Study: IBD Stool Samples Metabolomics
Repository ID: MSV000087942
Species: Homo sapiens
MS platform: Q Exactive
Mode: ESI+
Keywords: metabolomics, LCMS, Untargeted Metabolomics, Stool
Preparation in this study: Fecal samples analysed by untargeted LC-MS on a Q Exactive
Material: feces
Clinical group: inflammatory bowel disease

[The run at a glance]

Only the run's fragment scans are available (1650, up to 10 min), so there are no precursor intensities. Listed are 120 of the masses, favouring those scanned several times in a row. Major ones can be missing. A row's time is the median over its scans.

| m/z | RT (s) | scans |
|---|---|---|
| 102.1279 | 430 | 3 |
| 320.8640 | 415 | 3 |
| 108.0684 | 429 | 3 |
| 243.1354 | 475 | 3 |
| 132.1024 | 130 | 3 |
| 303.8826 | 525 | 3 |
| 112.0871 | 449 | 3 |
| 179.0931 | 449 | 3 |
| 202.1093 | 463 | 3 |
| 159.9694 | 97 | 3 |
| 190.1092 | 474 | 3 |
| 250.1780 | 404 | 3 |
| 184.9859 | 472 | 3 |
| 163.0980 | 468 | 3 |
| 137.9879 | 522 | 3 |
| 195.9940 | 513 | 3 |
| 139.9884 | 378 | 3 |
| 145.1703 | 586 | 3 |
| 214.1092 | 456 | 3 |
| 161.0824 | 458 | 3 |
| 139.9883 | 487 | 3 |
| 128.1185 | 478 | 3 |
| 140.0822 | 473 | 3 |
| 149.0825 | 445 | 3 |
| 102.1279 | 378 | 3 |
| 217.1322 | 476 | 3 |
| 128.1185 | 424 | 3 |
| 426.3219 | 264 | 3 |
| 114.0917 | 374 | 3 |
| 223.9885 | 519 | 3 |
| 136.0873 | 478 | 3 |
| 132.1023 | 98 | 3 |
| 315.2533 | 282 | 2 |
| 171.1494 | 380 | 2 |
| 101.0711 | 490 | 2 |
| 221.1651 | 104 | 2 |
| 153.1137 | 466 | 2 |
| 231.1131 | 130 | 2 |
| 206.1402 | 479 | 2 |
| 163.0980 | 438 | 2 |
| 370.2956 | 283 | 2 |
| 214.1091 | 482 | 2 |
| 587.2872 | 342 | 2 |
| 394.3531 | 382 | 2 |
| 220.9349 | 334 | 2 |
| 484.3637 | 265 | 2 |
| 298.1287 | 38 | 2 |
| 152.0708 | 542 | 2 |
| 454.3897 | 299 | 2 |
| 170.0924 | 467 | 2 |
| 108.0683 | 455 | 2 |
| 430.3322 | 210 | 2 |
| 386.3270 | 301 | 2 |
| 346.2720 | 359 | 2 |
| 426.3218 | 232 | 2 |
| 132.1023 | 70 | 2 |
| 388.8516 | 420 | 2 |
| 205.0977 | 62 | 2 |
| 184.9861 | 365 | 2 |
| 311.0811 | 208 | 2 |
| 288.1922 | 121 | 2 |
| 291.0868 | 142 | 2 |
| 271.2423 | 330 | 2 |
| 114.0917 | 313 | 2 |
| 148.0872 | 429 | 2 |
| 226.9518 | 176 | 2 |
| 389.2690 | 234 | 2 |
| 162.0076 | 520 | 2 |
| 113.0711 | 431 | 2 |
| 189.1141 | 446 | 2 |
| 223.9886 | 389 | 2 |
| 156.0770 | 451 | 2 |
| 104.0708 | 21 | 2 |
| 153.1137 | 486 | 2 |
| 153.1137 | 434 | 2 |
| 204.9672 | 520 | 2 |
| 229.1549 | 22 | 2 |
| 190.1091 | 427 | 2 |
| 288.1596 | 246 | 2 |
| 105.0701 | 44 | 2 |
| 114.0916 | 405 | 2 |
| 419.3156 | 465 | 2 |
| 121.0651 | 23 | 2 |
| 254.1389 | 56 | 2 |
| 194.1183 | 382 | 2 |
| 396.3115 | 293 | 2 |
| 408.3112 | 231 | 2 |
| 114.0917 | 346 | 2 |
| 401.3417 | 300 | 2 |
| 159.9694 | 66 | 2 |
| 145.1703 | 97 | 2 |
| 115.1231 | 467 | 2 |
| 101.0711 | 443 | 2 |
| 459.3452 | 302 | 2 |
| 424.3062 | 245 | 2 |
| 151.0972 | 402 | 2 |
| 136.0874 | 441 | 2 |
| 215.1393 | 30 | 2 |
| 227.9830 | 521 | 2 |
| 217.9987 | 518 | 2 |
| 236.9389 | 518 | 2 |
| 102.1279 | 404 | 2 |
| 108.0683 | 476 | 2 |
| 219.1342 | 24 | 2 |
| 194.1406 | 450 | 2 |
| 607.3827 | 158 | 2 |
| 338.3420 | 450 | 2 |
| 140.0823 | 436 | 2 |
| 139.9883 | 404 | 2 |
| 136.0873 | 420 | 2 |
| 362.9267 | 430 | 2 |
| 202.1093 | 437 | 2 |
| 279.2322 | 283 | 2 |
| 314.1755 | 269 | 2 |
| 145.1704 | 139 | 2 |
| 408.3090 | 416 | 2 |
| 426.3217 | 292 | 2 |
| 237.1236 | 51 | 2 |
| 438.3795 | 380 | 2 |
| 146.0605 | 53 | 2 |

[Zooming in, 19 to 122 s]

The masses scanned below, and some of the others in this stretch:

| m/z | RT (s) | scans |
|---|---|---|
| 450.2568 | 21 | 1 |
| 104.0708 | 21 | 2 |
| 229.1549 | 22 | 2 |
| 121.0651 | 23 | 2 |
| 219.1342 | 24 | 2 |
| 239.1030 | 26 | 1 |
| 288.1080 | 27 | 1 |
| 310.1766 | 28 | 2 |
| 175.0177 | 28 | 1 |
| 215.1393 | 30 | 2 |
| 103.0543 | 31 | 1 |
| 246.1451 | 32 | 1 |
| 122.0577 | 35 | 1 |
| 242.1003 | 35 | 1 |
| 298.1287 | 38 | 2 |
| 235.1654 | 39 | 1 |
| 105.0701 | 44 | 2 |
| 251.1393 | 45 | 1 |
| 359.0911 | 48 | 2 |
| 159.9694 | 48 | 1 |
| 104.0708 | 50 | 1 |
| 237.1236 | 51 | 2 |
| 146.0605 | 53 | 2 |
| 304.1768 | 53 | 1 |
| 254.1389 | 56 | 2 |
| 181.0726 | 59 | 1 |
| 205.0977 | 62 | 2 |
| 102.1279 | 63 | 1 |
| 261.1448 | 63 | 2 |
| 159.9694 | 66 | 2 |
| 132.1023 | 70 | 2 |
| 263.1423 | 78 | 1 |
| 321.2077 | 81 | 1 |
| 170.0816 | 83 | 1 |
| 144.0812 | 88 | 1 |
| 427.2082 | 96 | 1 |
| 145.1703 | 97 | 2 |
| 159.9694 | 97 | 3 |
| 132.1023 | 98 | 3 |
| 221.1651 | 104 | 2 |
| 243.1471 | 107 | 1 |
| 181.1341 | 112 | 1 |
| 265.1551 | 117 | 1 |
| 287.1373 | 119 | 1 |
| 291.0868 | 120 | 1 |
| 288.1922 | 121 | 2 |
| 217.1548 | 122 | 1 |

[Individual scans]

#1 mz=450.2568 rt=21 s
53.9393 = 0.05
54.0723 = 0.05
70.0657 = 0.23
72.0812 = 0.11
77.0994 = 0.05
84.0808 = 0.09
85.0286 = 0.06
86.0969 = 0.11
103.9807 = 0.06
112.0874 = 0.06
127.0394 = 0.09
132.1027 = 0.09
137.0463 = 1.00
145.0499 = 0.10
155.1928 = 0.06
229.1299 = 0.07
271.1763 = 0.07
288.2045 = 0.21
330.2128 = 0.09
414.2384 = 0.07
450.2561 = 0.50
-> Tentative composition C18H36N5O8+. This ion alone may not settle the call.
Annotated peaks:
  m/z 70.0657 C4H8N+
  m/z 72.0812 C4H10N+
  m/z 84.0808 C5H10N+
  m/z 85.0286 C4H5O2+
  m/z 86.0969 C5H12N+
  m/z 112.0874 C5H10N3+
  m/z 127.0394 C6H7O3+
  m/z 132.1027 C6H14NO2+
  m/z 137.0463 C5H5N4O+
  m/z 145.0499 C6H9O4+
  m/z 229.1299 C9H17N4O3+
  m/z 271.1763 C12H23N4O3+ (C6H13NO5 lost)
  m/z 288.2045 C12H26N5O3+ (C6H10O5 lost)
  m/z 450.2561 C18H36N5O8+ precursor

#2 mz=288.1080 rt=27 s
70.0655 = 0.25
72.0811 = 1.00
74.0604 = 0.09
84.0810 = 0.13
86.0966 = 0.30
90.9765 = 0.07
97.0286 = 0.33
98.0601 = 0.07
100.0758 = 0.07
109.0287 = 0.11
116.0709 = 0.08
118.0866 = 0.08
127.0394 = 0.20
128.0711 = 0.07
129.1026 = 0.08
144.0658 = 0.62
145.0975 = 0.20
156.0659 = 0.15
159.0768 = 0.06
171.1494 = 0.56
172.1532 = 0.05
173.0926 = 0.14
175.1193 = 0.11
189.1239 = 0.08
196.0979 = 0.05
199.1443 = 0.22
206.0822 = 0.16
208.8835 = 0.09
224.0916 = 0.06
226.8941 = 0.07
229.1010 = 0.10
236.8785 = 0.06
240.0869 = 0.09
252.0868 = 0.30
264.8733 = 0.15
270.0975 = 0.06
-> Tentative composition C12H18NO7+.
Annotated peaks:
  m/z 70.0655 C4H8N+
  m/z 72.0811 C4H10N+
  m/z 74.0604 C3H8NO+
  m/z 84.0810 C5H10N+
  m/z 86.0966 C5H12N+
  m/z 97.0286 C5H5O2+ (C7H13NO5 lost)
  m/z 98.0601 C5H8NO+ (C7H10O6 lost)
  m/z 100.0758 C5H10NO+ (C7H8O6 lost)
  m/z 109.0287 C6H5O2+ (C6H13NO5 lost)
  m/z 116.0709 C5H10NO2+ (C7H8O5 lost)
  m/z 118.0866 C5H12NO2+ (C7H6O5 lost)
  m/z 127.0394 C6H7O3+ (C6H11NO4 lost)
  m/z 128.0711 C6H10NO2+ (C6H8O5 lost)
  m/z 144.0658 C6H10NO3+ (C6H8O4 lost)
  m/z 156.0659 C7H10NO3+ (C5H8O4 lost)
  m/z 196.0979 C10H14NO3+ (C2H4O4 lost)
  m/z 206.0822 C11H12NO3+
  m/z 224.0916 C11H14NO4+ (CH2O2 + H2O lost)
  m/z 240.0869 C11H14NO5+ (CH4O2 lost)
  m/z 252.0868 C12H14NO5+ (2 H2O lost)
  m/z 270.0975 C12H16NO6+ (H2O lost)

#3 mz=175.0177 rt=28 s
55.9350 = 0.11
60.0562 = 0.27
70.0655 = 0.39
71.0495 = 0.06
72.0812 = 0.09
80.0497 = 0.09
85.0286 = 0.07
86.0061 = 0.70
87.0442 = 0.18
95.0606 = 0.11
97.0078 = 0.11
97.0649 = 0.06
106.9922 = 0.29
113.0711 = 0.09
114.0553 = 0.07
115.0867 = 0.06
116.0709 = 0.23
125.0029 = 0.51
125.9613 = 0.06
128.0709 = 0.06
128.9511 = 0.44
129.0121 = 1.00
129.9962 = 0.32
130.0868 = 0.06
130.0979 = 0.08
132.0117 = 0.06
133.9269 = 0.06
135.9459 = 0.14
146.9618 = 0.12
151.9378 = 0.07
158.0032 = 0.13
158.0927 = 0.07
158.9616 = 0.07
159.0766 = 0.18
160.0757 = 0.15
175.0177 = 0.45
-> Precursor loses CH3NO to 129.9962, CH2O2 to 129.0121, SO3 to 95.0606. Fragments with one fitting formula: 95.0606 C5H7N2+, 87.0442 C4H7O2+, 85.0286 C4H5O2+, 80.0497 C5H6N+, 71.0495 C4H7O+. No formula scored well. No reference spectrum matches.

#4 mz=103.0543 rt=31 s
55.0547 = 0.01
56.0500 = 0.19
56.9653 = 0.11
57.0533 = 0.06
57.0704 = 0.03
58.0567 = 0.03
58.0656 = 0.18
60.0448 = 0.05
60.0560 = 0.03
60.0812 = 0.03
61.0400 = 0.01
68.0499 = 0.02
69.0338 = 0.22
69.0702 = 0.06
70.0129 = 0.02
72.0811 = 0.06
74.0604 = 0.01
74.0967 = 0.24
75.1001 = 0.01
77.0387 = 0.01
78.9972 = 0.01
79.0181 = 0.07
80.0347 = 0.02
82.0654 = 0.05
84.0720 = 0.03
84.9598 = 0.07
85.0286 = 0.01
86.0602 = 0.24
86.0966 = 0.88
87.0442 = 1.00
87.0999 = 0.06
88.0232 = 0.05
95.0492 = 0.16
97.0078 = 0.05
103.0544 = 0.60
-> No formula scored well. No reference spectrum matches.

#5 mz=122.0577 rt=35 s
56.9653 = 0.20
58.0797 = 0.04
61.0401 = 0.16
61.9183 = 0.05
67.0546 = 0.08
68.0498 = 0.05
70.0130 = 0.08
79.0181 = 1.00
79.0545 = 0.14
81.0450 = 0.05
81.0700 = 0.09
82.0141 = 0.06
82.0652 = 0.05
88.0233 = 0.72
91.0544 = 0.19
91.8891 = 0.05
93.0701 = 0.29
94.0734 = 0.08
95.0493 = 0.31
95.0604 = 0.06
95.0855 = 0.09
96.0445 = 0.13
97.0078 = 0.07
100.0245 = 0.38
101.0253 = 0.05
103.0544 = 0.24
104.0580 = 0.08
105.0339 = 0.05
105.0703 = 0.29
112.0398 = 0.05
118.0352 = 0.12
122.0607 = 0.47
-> Likely formula C7H7NO ([M+H]+, ion C7H8NO+).

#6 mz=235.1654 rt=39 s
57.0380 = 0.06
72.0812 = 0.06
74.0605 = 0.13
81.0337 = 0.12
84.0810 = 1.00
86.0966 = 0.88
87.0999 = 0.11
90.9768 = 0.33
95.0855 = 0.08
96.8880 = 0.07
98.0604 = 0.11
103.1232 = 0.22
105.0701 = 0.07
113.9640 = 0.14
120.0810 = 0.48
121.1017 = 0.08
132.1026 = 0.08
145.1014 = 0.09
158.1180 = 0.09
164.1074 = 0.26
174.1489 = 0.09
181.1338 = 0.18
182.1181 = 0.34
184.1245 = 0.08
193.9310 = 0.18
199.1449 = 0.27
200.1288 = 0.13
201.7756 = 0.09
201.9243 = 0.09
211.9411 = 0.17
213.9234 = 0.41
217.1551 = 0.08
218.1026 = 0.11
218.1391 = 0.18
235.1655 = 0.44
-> Likely formula C10H22N2O4 ([M+H]+, ion C10H23N2O4+).
Candidates for C10H22N2O4 [M+H]+, with the chance of each:
  0.39 1-(5-aminopentylamino)-3,4,5-trihydroxypentan-2-one, NCCCCCNCC(=O)C(O)C(O)CO
  0.03 NCCCCCNCC1OC(O)C(O)C1O (in silico)
  0.58 something else
Annotated peaks:
  m/z 72.0812 C4H10N+ (C6H13NO4 lost)
  m/z 74.0605 C3H8NO+ (C7H15NO3 lost)
  m/z 81.0337 C5H5O+
  m/z 84.0810 C5H10N+ (C5H13NO4 lost)
  m/z 86.0966 C5H12N+ (C5H11NO4 lost)
  m/z 95.0855 C7H11+
  m/z 98.0604 C5H8NO+
  m/z 103.1232 C5H15N2+ (C5H8O4 lost)
  m/z 105.0701 C8H9+
  m/z 120.0810 C8H10N+
  m/z 121.1017 C9H13+
  m/z 132.1026 C6H14NO2+ (C4H9NO2 lost)
  m/z 158.1180 C8H16NO2+ (C2H7NO2 lost)
  m/z 164.1074 C10H14NO+
  m/z 174.1489 C9H20NO2+ (CH3NO2 lost)
  m/z 181.1338 C10H17N2O+ (3 H2O lost)
  m/z 182.1181 C10H16NO2+ (2 H2O + NH3 lost)
  m/z 199.1449 C10H19N2O2+ (2 H2O lost)
  m/z 200.1288 C10H18NO3+ (H2O + NH3 lost)
  m/z 217.1551 C10H21N2O3+ (H2O lost)
  m/z 218.1391 C10H20NO4+ (NH3 lost)
  m/z 235.1655 C10H23N2O4+ precursor

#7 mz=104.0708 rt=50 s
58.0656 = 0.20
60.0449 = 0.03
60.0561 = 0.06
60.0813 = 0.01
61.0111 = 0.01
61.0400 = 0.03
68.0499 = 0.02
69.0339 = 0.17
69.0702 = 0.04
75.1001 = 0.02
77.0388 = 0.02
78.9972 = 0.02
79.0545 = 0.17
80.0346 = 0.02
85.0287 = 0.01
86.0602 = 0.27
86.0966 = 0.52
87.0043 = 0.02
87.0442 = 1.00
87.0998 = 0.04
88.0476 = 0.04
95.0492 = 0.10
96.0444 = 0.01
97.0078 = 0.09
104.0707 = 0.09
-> [M+H]+ of C4H9NO2, probably gamma-Aminobutyric acid, NCCCC(=O)O. Class: Carboxylic acids and derivatives.
Candidates for C4H9NO2 [M+H]+, with the chance of each:
  0.81 gamma-Aminobutyric acid, NCCCC(=O)O
  0.19 something else
Annotated peaks:
  m/z 58.0656 C3H8N+ (CH2O2 lost)
  m/z 69.0339 C4H5O+ (H2O + NH3 lost)
  m/z 86.0602 C4H8NO+ (H2O lost)
  m/z 87.0442 C4H7O2+ (NH3 lost)
  m/z 104.0707 C4H10NO2+ precursor

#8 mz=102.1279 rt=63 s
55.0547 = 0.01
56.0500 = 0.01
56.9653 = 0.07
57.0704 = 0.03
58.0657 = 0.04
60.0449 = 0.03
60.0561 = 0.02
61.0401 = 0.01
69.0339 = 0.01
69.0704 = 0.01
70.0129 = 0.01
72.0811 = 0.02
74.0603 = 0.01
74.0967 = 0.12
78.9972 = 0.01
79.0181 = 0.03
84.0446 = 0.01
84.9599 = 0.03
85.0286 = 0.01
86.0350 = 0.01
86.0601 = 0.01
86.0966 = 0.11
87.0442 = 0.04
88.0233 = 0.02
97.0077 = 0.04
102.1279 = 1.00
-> Likely formula C6H15N ([M+H]+, ion C6H16N+). Class: Organonitrogen compounds.
Candidates for C6H15N [M+H]+, with the chance of each:
  0.41 Triethylamine, CCN(CC)CC
  0.06 N,N-dimethylbutylamine, CCCCN(C)C
  0.04 hexylamine, CCCCCCN
  0.49 something else
Annotated peaks:
  m/z 55.0547 C4H7+
  m/z 57.0704 C4H9+ (C2H7N lost)
  m/z 58.0657 C3H8N+ (C3H8 lost)
  m/z 72.0811 C4H10N+ (C2H6 lost)
  m/z 74.0967 C4H12N+ (C2H4 lost)
  m/z 86.0966 C5H12N+ (CH4 lost)
  m/z 102.1279 C6H16N+ precursor

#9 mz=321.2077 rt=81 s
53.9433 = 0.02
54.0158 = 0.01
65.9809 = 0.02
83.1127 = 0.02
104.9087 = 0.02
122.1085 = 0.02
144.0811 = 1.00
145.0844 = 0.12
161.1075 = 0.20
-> Composition C20H25N4+; not identified further. Class: Indoles and derivatives.
Annotated peaks:
  m/z 144.0811 C10H10N+ (C10H15N3 lost)
  m/z 161.1075 C10H13N2+ (C10H12N2 lost)

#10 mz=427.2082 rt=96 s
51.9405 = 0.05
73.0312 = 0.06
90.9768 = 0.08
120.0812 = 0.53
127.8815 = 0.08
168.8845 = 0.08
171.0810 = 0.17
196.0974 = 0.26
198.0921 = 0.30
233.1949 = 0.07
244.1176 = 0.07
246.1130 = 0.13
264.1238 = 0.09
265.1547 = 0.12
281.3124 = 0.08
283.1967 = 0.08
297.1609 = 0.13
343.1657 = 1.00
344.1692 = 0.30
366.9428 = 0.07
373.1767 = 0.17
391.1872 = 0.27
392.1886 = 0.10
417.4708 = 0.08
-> Likely formula C20H30N2O8 ([M+H]+, ion C20H31N2O8+). Class: Carboxylic acids and derivatives.
Candidates for C20H30N2O8 [M+H]+, with the chance of each:
  0.19 CC(C)C(NC(=O)C(Cc1ccccc1)NCC(=O)C(O)C(O)C(O)CO)C(=O)O (in silico)
  0.81 something else
Annotated peaks:
  m/z 120.0812 C8H10N+
  m/z 171.0810 C12H11O+
  m/z 196.0974 C10H14NO3+
  m/z 198.0921 C13H12NO+
  m/z 244.1176 C11H18NO5+ (C9H13NO3 lost)
  m/z 246.1130 C14H16NO3+ (C6H15NO5 lost)
  m/z 264.1238 C14H18NO4+ (C6H13NO4 lost)
  m/z 265.1547 C14H21N2O3+ (C6H10O5 lost)
  m/z 297.1609 C18H21N2O2+
  m/z 343.1657 C19H23N2O4+
  m/z 373.1767 C20H25N2O5+ (3 H2O lost)
  m/z 391.1872 C20H27N2O6+ (2 H2O lost)

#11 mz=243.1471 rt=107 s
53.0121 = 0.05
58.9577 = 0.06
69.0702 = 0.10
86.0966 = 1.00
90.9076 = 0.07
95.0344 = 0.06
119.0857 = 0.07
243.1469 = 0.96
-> Tentatively prilocaine, CCCNC(C)C(=O)Nc1ccccc1C or a related isomer (C13H20N2O, [M+Na]+).
Candidates for C13H20N2O [M+Na]+, with the chance of each:
  0.48 prilocaine, CCCNC(C)C(=O)Nc1ccccc1C
  0.52 something else
Annotated peaks:
  m/z 69.0702 C5H9+ (C8H11N2NaO lost)
  m/z 86.0966 C5H12N+ (C8H8NNaO lost)
  m/z 119.0857 C9H11+ (C4H9N2NaO lost)
  m/z 243.1469 C13H20N2NaO+ precursor

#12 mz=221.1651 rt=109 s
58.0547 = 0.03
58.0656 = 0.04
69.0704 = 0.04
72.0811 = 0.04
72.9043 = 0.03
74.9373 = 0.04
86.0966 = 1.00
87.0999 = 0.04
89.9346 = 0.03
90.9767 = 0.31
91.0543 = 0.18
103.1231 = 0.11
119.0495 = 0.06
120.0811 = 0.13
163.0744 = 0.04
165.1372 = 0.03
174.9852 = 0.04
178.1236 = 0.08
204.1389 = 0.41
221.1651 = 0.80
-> Comes out with scan 11, and the two masses fit one molecule, C13H20N2O, as [M+Na]+ there and [M+H]+ here. So this ion is probably C13H21N2O+.
Candidates for C13H20N2O [M+H]+, with the chance of each:
  0.22 N-(5-aminopentyl)-2-phenylacetamide, NCCCCCNC(=O)Cc1ccccc1 (in silico)
  0.78 something else
Annotated peaks:
  m/z 58.0656 C3H8N+ (C10H13NO lost)
  m/z 69.0704 C5H9+ (C8H12N2O lost)
  m/z 72.0811 C4H10N+ (C9H11NO lost)
  m/z 86.0966 C5H12N+ (C8H9NO lost)
  m/z 91.0543 C7H7+ (C6H14N2O lost)
  m/z 103.1231 C5H15N2+ (C8H6O lost)
  m/z 119.0495 C8H7O+ (C5H14N2 lost)
  m/z 120.0811 C8H10N+ (C5H11NO lost)
  m/z 178.1236 C11H16NO+ (C2H5N lost)
  m/z 204.1389 C13H18NO+ (NH3 lost)
  m/z 221.1651 C13H21N2O+ precursor

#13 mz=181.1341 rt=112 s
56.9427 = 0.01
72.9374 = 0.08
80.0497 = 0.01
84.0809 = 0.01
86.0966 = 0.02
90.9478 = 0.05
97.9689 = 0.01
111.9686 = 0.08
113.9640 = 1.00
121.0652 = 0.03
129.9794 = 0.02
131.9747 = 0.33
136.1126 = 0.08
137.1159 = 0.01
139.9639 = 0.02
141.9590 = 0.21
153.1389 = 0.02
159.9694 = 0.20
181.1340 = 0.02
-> Tentative composition C10H17N2O+. This spectrum alone may not be enough to confirm it. Some main peaks are unassigned, so the spectrum may be mixed.

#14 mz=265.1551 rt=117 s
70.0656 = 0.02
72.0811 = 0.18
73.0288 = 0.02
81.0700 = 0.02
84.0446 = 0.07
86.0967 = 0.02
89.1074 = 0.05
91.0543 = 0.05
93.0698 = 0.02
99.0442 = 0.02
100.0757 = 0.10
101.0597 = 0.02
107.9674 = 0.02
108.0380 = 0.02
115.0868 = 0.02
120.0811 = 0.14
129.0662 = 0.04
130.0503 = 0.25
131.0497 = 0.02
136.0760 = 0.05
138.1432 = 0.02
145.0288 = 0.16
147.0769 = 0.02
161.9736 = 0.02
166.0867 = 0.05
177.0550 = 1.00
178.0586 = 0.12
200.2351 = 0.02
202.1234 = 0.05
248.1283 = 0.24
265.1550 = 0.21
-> Formula C14H20N2O3, ion [M+H]+. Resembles Feruloylputrescine (COc1cc(C=CC(=O)NCCCCN)ccc1O) but not peak for peak; possibly an isomer. Class: Phenylpropanoids and polyketides / Cinnamic acids and derivatives.
Annotated peaks:
  m/z 72.0811 C4H10N+ (C10H11NO3 lost)
  m/z 89.1074 C4H13N2+ (C10H8O3 lost)
  m/z 115.0868 C5H11N2O+ (C9H10O2 lost)
  m/z 145.0288 C9H5O2+
  m/z 177.0550 C10H9O3+ (C4H12N2 lost)
  m/z 248.1283 C14H18NO3+ (NH3 lost)
  m/z 265.1550 C14H21N2O3+ precursor

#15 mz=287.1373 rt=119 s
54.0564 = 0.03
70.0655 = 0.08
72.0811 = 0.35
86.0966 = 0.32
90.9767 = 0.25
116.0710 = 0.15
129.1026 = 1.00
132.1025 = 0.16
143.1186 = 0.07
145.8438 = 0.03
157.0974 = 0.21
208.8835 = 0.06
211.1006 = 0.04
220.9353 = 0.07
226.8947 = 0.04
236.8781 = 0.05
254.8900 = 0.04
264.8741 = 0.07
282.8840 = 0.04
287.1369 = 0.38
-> Comes out with scan 14, and the two masses fit one molecule, C14H20N2O3, as [M+H]+ there and [M+Na]+ here. [M+Na]+ of C14H20N2O3, probably Feruloylputrescine, COc1cc(C=CC(=O)NCCCCN)ccc1O. Class: Cinnamic acids and derivatives. This ion alone may not settle the call.
Annotated peaks:
  m/z 70.0655 C4H8N+
  m/z 72.0811 C4H10N+ from *CCCCN
  m/z 86.0966 C5H12N+
  m/z 116.0710 C5H10NO2+ (C9H10NNaO lost)
  m/z 129.1026 C6H13N2O+ (C8H7NaO2 lost)
  m/z 132.1025 C6H14NO2+ (C8H6NNaO lost)
  m/z 143.1186 C7H15N2O+ from *C=CC(=O)NCCCCN
  m/z 157.0974 C7H13N2O2+ (C7H7NaO lost)
  m/z 287.1369 C14H20N2NaO3+ precursor

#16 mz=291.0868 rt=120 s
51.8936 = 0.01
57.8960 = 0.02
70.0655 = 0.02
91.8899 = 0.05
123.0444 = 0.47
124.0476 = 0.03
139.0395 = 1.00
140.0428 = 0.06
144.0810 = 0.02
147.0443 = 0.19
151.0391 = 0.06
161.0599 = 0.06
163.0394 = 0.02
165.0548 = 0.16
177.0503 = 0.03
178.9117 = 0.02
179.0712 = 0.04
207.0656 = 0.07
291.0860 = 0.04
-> Level 2: epicatechin | C15H14O6 | [M+H]+ | OC1Cc2c(O)cc(O)cc2OC1c1ccc(O)c(O)c1 The spectrum does not separate it from 3`,4,4`,5,7-Pentahydroxyflavan (Oc1cc(O)c2c(c1)OC(c1ccc(O)c(O)c1)CC2O). Belongs to Phenylpropanoids and polyketides > Flavonoids.
Annotated peaks:
  m/z 123.0444 C7H7O2+ (C8H8O4 lost)
  m/z 139.0395 C7H7O3+ (C8H8O3 lost)
  m/z 147.0443 C9H7O2+ (C6H8O4 lost)
  m/z 151.0391 C8H7O3+ (C7H8O3 lost)
  m/z 161.0599 C10H9O2+ (C5H6O4 lost)
  m/z 163.0394 C9H7O3+ (C6H8O3 lost)
  m/z 165.0548 C9H9O3+ (C6H6O3 lost)
  m/z 179.0712 C10H11O3+ (C5H4O3 lost)
  m/z 207.0656 C11H11O4+ (C4H4O2 lost)
  m/z 291.0860 C15H15O6+ precursor

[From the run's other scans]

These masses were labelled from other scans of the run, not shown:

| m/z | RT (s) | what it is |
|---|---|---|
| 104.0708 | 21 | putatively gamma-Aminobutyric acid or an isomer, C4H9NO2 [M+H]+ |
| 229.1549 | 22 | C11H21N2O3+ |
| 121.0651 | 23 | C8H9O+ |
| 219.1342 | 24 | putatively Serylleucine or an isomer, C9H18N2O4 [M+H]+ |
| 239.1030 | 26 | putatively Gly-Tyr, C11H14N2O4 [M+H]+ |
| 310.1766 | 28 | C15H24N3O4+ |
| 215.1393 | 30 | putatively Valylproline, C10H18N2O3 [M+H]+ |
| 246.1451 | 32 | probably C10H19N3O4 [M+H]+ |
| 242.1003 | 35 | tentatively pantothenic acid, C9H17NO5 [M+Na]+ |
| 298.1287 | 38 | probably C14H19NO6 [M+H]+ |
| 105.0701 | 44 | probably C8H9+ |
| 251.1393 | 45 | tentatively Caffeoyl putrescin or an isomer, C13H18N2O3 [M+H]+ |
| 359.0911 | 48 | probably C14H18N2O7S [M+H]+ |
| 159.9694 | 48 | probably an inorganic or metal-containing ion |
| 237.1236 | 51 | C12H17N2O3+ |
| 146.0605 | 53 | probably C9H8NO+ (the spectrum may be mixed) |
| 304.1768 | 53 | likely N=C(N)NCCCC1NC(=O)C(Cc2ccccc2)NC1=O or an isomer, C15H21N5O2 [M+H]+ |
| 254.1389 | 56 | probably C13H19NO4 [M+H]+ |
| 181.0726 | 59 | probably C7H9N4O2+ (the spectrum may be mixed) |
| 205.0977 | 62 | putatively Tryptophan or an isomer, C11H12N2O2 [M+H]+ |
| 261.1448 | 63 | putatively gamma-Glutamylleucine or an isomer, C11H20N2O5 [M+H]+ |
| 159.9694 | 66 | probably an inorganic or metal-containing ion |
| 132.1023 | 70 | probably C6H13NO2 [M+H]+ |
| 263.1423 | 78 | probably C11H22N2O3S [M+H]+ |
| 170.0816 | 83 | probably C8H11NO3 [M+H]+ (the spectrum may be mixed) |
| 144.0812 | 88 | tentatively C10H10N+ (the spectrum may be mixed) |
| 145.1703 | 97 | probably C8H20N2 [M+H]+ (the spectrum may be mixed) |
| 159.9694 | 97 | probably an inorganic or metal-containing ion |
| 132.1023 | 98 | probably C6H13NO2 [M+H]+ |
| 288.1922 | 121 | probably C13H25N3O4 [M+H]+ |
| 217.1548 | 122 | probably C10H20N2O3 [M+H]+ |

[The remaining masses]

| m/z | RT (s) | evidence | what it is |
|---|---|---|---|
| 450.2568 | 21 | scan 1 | tentatively C18H36N5O8+ |
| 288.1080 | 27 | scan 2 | tentatively C12H18NO7+ |
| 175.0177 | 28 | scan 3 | no label |
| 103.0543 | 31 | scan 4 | no label |
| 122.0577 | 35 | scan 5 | probably C7H7NO [M+H]+ |
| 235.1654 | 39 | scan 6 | probably C10H22N2O4 [M+H]+ |
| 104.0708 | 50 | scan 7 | likely gamma-Aminobutyric acid, C4H9NO2 [M+H]+ |
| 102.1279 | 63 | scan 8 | probably C6H15N [M+H]+ |
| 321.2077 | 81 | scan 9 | C20H25N4+ |
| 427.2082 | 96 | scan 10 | probably C20H30N2O8 [M+H]+ |
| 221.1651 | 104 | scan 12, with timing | probably [M+H]+ of the molecule that gives 243.1471 (tentatively prilocaine or an isomer) |
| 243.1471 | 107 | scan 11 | tentatively prilocaine or an isomer, C13H20N2O [M+Na]+ |
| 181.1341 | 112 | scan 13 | tentatively C10H17N2O+ (the spectrum may be mixed) |
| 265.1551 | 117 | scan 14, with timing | probably [M+H]+ of the molecule that gives 287.1373 (likely Feruloylputrescine) |
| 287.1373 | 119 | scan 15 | likely Feruloylputrescine, C14H20N2O3 [M+Na]+ |
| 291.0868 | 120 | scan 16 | putatively epicatechin or an isomer, C15H14O6 [M+H]+ |

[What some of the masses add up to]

- At 107 s, 2 masses probably come from one molecule, tentatively prilocaine or an isomer (C13H20N2O): 243.1471 [M+Na]+ and 221.1651 [M+H]+.
- At 119 s, 2 masses probably come from one molecule, likely Feruloylputrescine (C14H20N2O3): 287.1373 [M+Na]+ and 265.1551 [M+H]+.